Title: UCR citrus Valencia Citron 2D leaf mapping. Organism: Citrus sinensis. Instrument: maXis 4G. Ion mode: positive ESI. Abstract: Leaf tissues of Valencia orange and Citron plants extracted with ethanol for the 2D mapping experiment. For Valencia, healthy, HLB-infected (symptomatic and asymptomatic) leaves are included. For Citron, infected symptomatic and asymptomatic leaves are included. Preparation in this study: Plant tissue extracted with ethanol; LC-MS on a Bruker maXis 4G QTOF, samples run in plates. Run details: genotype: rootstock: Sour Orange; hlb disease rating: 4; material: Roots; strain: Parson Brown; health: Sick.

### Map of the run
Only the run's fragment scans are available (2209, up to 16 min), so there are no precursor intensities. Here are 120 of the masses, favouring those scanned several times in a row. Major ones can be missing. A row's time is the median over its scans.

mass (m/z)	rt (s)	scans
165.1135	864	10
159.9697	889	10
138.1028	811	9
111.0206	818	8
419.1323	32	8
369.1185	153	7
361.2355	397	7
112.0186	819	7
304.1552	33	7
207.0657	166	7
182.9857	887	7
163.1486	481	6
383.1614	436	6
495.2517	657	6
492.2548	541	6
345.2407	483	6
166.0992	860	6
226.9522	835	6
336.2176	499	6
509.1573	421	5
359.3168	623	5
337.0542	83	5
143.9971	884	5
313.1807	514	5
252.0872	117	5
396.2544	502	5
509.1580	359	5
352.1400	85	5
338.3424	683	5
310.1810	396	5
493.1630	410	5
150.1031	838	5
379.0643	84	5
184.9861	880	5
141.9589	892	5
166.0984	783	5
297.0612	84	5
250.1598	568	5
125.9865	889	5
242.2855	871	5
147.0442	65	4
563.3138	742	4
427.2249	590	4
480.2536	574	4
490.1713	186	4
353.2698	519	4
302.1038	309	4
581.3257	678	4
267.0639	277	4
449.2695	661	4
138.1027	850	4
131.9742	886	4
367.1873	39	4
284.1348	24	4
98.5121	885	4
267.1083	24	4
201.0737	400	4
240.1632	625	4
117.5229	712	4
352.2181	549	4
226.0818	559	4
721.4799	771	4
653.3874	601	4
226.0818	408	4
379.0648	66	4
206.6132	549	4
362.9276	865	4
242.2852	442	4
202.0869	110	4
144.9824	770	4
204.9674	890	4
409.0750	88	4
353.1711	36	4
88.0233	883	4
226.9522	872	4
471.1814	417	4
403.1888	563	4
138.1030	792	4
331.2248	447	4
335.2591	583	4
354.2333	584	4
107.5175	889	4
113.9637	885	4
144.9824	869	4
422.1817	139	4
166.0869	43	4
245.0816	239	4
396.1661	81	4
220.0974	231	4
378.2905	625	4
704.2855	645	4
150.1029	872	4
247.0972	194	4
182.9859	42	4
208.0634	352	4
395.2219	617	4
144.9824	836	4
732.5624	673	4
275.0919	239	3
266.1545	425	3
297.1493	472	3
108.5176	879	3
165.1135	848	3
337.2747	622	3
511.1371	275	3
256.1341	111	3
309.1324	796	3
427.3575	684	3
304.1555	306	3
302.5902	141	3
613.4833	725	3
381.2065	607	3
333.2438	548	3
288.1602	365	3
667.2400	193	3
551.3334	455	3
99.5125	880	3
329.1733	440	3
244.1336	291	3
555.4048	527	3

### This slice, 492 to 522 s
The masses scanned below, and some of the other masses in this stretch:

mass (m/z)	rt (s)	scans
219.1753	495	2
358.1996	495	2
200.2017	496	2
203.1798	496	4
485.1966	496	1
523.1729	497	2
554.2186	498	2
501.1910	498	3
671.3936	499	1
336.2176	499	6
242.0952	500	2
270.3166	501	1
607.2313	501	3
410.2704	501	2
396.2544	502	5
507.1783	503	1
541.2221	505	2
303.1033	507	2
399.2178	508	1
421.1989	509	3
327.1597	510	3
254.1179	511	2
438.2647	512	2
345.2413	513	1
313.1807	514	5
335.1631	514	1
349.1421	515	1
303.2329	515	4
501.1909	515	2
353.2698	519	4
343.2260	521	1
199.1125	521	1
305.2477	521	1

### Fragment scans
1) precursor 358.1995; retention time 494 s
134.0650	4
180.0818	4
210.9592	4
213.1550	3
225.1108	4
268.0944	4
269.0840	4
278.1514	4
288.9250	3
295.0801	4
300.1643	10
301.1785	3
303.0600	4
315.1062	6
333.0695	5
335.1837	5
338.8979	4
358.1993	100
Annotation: Ion formula C19H29NNaO4+; adduct and structure open. This ion alone may not settle the call.

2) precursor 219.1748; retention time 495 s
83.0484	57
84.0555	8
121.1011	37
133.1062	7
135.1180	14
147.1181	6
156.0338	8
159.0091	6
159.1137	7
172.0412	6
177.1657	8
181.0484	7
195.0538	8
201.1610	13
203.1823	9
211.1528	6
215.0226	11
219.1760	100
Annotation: Ion C15H23O+, likely [M+H]+ of C15H22O; structure open.
Possible structures for C15H22O [M+H]+ (probability):
- Curlone, C=C1C=CC(C(C)CC(=O)C=C(C)C)CC1 14%
- 2-methyl-6-(4-methylcyclohex-3-en-1-ylidene)hept-2-en-4-one, CC(C)=CC(=O)CC(C)=C1CC=C(C)CC1 5%
- 2-methyl-6-(4-methylcyclohexa-2,4-dien-1-yl)hept-2-en-4-one, CC(C)=CC(=O)CC(C)C1C=CC(C)=CC1 5%
- something else 76%
Peaks:
- 83.0484 C5H7O+
- 121.1011 C9H13+ (C6H10O lost)
- 135.1180 C10H15+ (C5H8O lost)
- 219.1760 C15H23O+ precursor

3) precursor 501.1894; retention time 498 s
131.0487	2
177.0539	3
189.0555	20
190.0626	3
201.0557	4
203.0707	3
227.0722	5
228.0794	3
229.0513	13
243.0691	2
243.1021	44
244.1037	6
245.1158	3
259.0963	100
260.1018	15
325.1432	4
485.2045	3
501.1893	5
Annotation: Tentative composition C30H29O7+.
Peaks:
- 189.0555 C11H9O3+
- 201.0557 C12H9O3+
- 243.1021 C15H15O3+
- 259.0963 C15H15O4+
- 501.1893 C30H29O7+ precursor

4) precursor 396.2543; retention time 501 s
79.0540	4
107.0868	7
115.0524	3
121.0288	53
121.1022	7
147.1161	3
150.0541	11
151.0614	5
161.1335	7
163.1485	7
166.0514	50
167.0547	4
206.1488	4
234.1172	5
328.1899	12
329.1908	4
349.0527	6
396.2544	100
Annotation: Tentative composition C25H34NO3+. This scan alone may not settle the call.

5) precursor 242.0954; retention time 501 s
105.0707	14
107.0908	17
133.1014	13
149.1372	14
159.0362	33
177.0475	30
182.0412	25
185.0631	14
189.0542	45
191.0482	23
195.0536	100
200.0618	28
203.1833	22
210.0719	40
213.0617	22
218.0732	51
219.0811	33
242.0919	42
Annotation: Fragments with one fitting formula: 133.1014 C10H13+, 105.0707 C8H9+.

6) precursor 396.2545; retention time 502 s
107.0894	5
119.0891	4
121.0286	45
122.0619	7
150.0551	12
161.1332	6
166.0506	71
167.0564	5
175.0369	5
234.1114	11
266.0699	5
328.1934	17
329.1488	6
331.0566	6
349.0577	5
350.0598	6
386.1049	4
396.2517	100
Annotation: Ion C25H34NO3+, likely [M+H]+ of C25H33NO3; structure open. This scan alone may not settle the call.
Peaks:
- 121.0286 C7H5O2+
- 150.0551 C8H8NO2+
- 161.1332 C12H17+
- 166.0506 C8H8NO3+
- 396.2517 C25H34NO3+ precursor

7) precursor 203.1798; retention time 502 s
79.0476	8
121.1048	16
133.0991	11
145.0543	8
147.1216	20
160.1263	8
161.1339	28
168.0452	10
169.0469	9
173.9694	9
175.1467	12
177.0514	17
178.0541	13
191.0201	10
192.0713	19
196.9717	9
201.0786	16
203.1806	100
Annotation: Ion formula C15H23+; adduct and structure open. This scan alone may not settle the call.

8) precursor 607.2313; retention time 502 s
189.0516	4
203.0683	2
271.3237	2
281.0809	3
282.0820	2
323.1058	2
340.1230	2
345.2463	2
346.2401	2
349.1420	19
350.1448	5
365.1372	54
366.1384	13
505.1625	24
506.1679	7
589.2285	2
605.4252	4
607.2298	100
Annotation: Tentative composition C35H36NaO8+.
Peaks:
- 189.0516 C9H10NaO3+
- 203.0683 C10H12NaO3+
- 281.0809 C17H13O4+
- 349.1420 C20H22NaO4+
- 365.1372 C20H22NaO5+
- 505.1625 C30H26NaO6+
- 607.2298 C35H36NaO8+ precursor

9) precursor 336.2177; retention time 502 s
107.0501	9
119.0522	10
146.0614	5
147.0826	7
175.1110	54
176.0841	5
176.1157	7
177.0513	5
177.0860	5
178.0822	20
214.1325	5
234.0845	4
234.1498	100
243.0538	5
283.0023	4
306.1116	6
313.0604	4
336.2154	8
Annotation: Tentative composition C19H30NO4+.
Peaks:
- 107.0501 C7H7O+
- 234.1498 C14H20NO2+
- 336.2154 C19H30NO4+ precursor

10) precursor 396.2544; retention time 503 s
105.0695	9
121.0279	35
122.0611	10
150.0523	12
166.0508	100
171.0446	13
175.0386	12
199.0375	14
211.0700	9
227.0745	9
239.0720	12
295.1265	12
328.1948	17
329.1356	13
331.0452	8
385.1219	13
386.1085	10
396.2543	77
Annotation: Ion C25H34NO3+, likely [M+H]+ of C25H33NO3; structure open.
Peaks:
- 105.0695 C8H9+
- 121.0279 C7H5O2+
- 122.0611 C7H8NO+
- 166.0508 C8H8NO3+
- 171.0446 C11H7O2+
- 175.0386 C10H7O3+
- 396.2543 C25H34NO3+ precursor

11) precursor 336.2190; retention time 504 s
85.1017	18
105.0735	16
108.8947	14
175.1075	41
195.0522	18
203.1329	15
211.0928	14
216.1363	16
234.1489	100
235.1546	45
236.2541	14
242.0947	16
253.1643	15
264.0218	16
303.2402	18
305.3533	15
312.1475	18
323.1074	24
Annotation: Ion formula C19H30NO4+; adduct and structure open. This scan alone may not settle the call. Much of the strong signal is not assigned to this ion.

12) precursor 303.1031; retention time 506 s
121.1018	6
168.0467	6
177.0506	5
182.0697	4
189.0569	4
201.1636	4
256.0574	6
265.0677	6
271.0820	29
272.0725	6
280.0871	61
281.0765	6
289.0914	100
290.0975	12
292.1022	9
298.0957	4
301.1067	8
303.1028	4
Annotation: Likely metal adduct ion.

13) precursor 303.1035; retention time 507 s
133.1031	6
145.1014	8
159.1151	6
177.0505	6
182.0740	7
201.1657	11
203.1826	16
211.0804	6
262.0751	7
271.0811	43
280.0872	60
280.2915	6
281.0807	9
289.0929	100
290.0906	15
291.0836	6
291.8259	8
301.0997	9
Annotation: Likely metal adduct ion.

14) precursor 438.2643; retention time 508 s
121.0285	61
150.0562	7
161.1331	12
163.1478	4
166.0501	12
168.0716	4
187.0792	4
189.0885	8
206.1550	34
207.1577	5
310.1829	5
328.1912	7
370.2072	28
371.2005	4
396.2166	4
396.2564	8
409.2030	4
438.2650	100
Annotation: Tentative composition C27H36NO4+.
Peaks:
- 121.0285 C7H5O2+
- 161.1331 C12H17+
- 163.1478 C12H19+
- 166.0501 C8H8NO3+
- 206.1550 C13H20NO+
- 328.1912 C20H26NO3+
- 371.2005 C26H27O2+
- 396.2166 C24H30NO4+ (C3H6 lost)
- 438.2650 C27H36NO4+ precursor

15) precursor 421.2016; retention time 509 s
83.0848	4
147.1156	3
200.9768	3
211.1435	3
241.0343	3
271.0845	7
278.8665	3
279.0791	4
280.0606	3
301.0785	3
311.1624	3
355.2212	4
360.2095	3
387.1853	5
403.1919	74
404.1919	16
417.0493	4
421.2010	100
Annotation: Tentative composition C24H30NaO5+. This scan alone may not settle the call.

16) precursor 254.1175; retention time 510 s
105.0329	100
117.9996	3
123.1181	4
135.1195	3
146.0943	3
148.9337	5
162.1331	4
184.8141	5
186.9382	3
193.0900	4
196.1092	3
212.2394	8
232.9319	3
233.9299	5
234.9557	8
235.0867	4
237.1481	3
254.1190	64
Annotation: Tentative composition C16H16NO2+. This scan alone may not settle the call.
Peaks:
- 105.0329 C7H5O+
- 254.1190 C16H16NO2+ precursor

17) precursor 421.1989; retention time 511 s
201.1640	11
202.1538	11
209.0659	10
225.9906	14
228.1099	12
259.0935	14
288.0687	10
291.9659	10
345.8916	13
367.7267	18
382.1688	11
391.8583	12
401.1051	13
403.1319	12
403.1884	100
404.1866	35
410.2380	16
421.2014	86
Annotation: Tentative composition C24H30NaO5+. This scan alone may not settle the call.

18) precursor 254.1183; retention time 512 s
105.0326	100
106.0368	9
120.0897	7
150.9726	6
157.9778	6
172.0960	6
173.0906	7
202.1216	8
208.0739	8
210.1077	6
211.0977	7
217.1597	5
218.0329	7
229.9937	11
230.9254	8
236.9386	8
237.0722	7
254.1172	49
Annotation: Tentative composition C16H16NO2+. This scan alone may not settle the call.

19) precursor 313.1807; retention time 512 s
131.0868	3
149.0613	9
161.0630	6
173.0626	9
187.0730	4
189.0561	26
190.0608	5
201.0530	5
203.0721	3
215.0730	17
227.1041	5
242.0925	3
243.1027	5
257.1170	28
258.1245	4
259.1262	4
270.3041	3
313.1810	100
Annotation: Ion C20H25O3+, likely [M+H]+ of C20H24O3; structure open.

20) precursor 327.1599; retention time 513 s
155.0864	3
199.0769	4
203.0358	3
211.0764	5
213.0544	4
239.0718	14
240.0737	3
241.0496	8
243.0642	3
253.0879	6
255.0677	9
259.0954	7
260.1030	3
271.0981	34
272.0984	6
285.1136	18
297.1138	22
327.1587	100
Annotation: Ion C20H23O4+, likely [M+H]+ of C20H22O4; structure open.

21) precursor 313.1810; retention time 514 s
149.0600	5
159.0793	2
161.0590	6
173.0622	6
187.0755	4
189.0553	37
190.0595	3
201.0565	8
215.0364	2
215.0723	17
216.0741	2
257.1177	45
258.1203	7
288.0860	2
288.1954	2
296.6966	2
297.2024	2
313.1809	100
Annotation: Ion formula C20H25O3+; adduct and structure open. This scan alone may not settle the call.
Peaks:
- 149.0600 C9H9O2+
- 161.0590 C10H9O2+
- 187.0755 C12H11O2+
- 189.0553 C11H9O3+
- 257.1177 C16H17O3+ (C4H8 lost)
- 313.1809 C20H25O3+ precursor

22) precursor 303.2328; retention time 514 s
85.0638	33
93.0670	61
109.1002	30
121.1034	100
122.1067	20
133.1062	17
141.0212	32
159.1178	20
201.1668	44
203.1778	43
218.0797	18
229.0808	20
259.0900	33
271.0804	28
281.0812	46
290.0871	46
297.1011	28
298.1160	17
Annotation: Tentative composition C20H31O2+. Much of the strong signal is not assigned to this ion.

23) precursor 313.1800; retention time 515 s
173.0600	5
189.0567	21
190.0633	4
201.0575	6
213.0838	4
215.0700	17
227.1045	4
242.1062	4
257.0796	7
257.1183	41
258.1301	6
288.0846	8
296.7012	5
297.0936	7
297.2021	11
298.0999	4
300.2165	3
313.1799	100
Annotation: Tentative composition C20H25O3+.

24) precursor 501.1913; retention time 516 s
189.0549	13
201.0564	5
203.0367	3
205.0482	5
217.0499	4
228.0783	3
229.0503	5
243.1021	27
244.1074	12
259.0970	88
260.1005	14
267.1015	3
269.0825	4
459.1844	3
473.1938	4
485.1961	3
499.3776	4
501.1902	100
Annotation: Tentative composition C30H29O7+.
Peaks:
- 189.0549 C11H9O3+
- 217.0499 C12H9O4+
- 229.0503 C13H9O4+
- 243.1021 C15H15O3+
- 259.0970 C15H15O4+
- 501.1902 C30H29O7+ precursor

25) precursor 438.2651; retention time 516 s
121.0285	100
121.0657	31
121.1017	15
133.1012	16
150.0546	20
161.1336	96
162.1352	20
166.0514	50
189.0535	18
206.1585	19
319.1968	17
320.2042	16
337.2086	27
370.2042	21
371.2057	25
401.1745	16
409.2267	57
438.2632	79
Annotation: Tentative composition C27H36NO4+.

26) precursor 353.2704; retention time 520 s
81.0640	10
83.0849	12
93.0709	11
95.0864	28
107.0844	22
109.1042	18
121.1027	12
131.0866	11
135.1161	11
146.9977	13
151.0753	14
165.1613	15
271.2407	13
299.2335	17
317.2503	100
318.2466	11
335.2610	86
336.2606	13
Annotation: Ion formula C21H37O4+; adduct and structure open. This scan alone may not settle the call.

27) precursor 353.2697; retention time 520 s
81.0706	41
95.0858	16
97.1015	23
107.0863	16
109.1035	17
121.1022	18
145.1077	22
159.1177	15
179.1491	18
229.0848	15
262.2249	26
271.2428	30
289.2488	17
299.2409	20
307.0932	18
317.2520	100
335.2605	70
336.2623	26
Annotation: Tentative composition C21H37O4+. Much of the strong signal is not assigned to this ion.

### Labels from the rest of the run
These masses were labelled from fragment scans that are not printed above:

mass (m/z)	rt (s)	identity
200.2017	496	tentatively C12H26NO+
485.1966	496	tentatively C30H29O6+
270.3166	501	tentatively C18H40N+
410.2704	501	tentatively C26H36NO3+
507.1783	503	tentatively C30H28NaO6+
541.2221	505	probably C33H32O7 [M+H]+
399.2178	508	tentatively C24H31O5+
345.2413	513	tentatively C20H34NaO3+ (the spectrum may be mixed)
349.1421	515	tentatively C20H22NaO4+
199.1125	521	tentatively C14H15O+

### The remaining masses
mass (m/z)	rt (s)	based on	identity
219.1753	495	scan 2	probably C15H22O [M+H]+
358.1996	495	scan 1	probably C19H29NNaO4+
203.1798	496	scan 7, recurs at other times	probably C15H23+ (perhaps background, or a peak's tail)
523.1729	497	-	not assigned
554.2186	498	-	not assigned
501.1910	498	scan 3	tentatively C30H29O7+
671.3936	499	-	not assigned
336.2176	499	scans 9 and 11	tentatively C19H30NO4+
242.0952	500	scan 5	not assigned
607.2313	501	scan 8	tentatively C35H36NaO8+
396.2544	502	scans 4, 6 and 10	probably C25H33NO3 [M+H]+
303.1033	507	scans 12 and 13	probably a metal adduct ion
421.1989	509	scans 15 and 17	tentatively C24H30NaO5+
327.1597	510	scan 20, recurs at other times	probably C20H22O4 [M+H]+ (perhaps background, or a peak's tail)
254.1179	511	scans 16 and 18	tentatively C16H16NO2+
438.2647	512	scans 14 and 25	tentatively C27H36NO4+
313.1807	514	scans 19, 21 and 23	probably C20H24O3 [M+H]+
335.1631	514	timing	probably [M+Na]+ of the molecule that gives 313.1807 (C20H24O3)
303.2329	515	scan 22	tentatively C20H31O2+ (the spectrum may be mixed)
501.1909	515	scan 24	tentatively C30H29O7+
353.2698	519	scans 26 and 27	probably C21H37O4+
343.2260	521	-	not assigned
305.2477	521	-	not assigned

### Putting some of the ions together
- At 514 s, 2 masses probably come from one molecule, C20H24O3: 313.1807 [M+H]+ and 335.1631 [M+Na]+.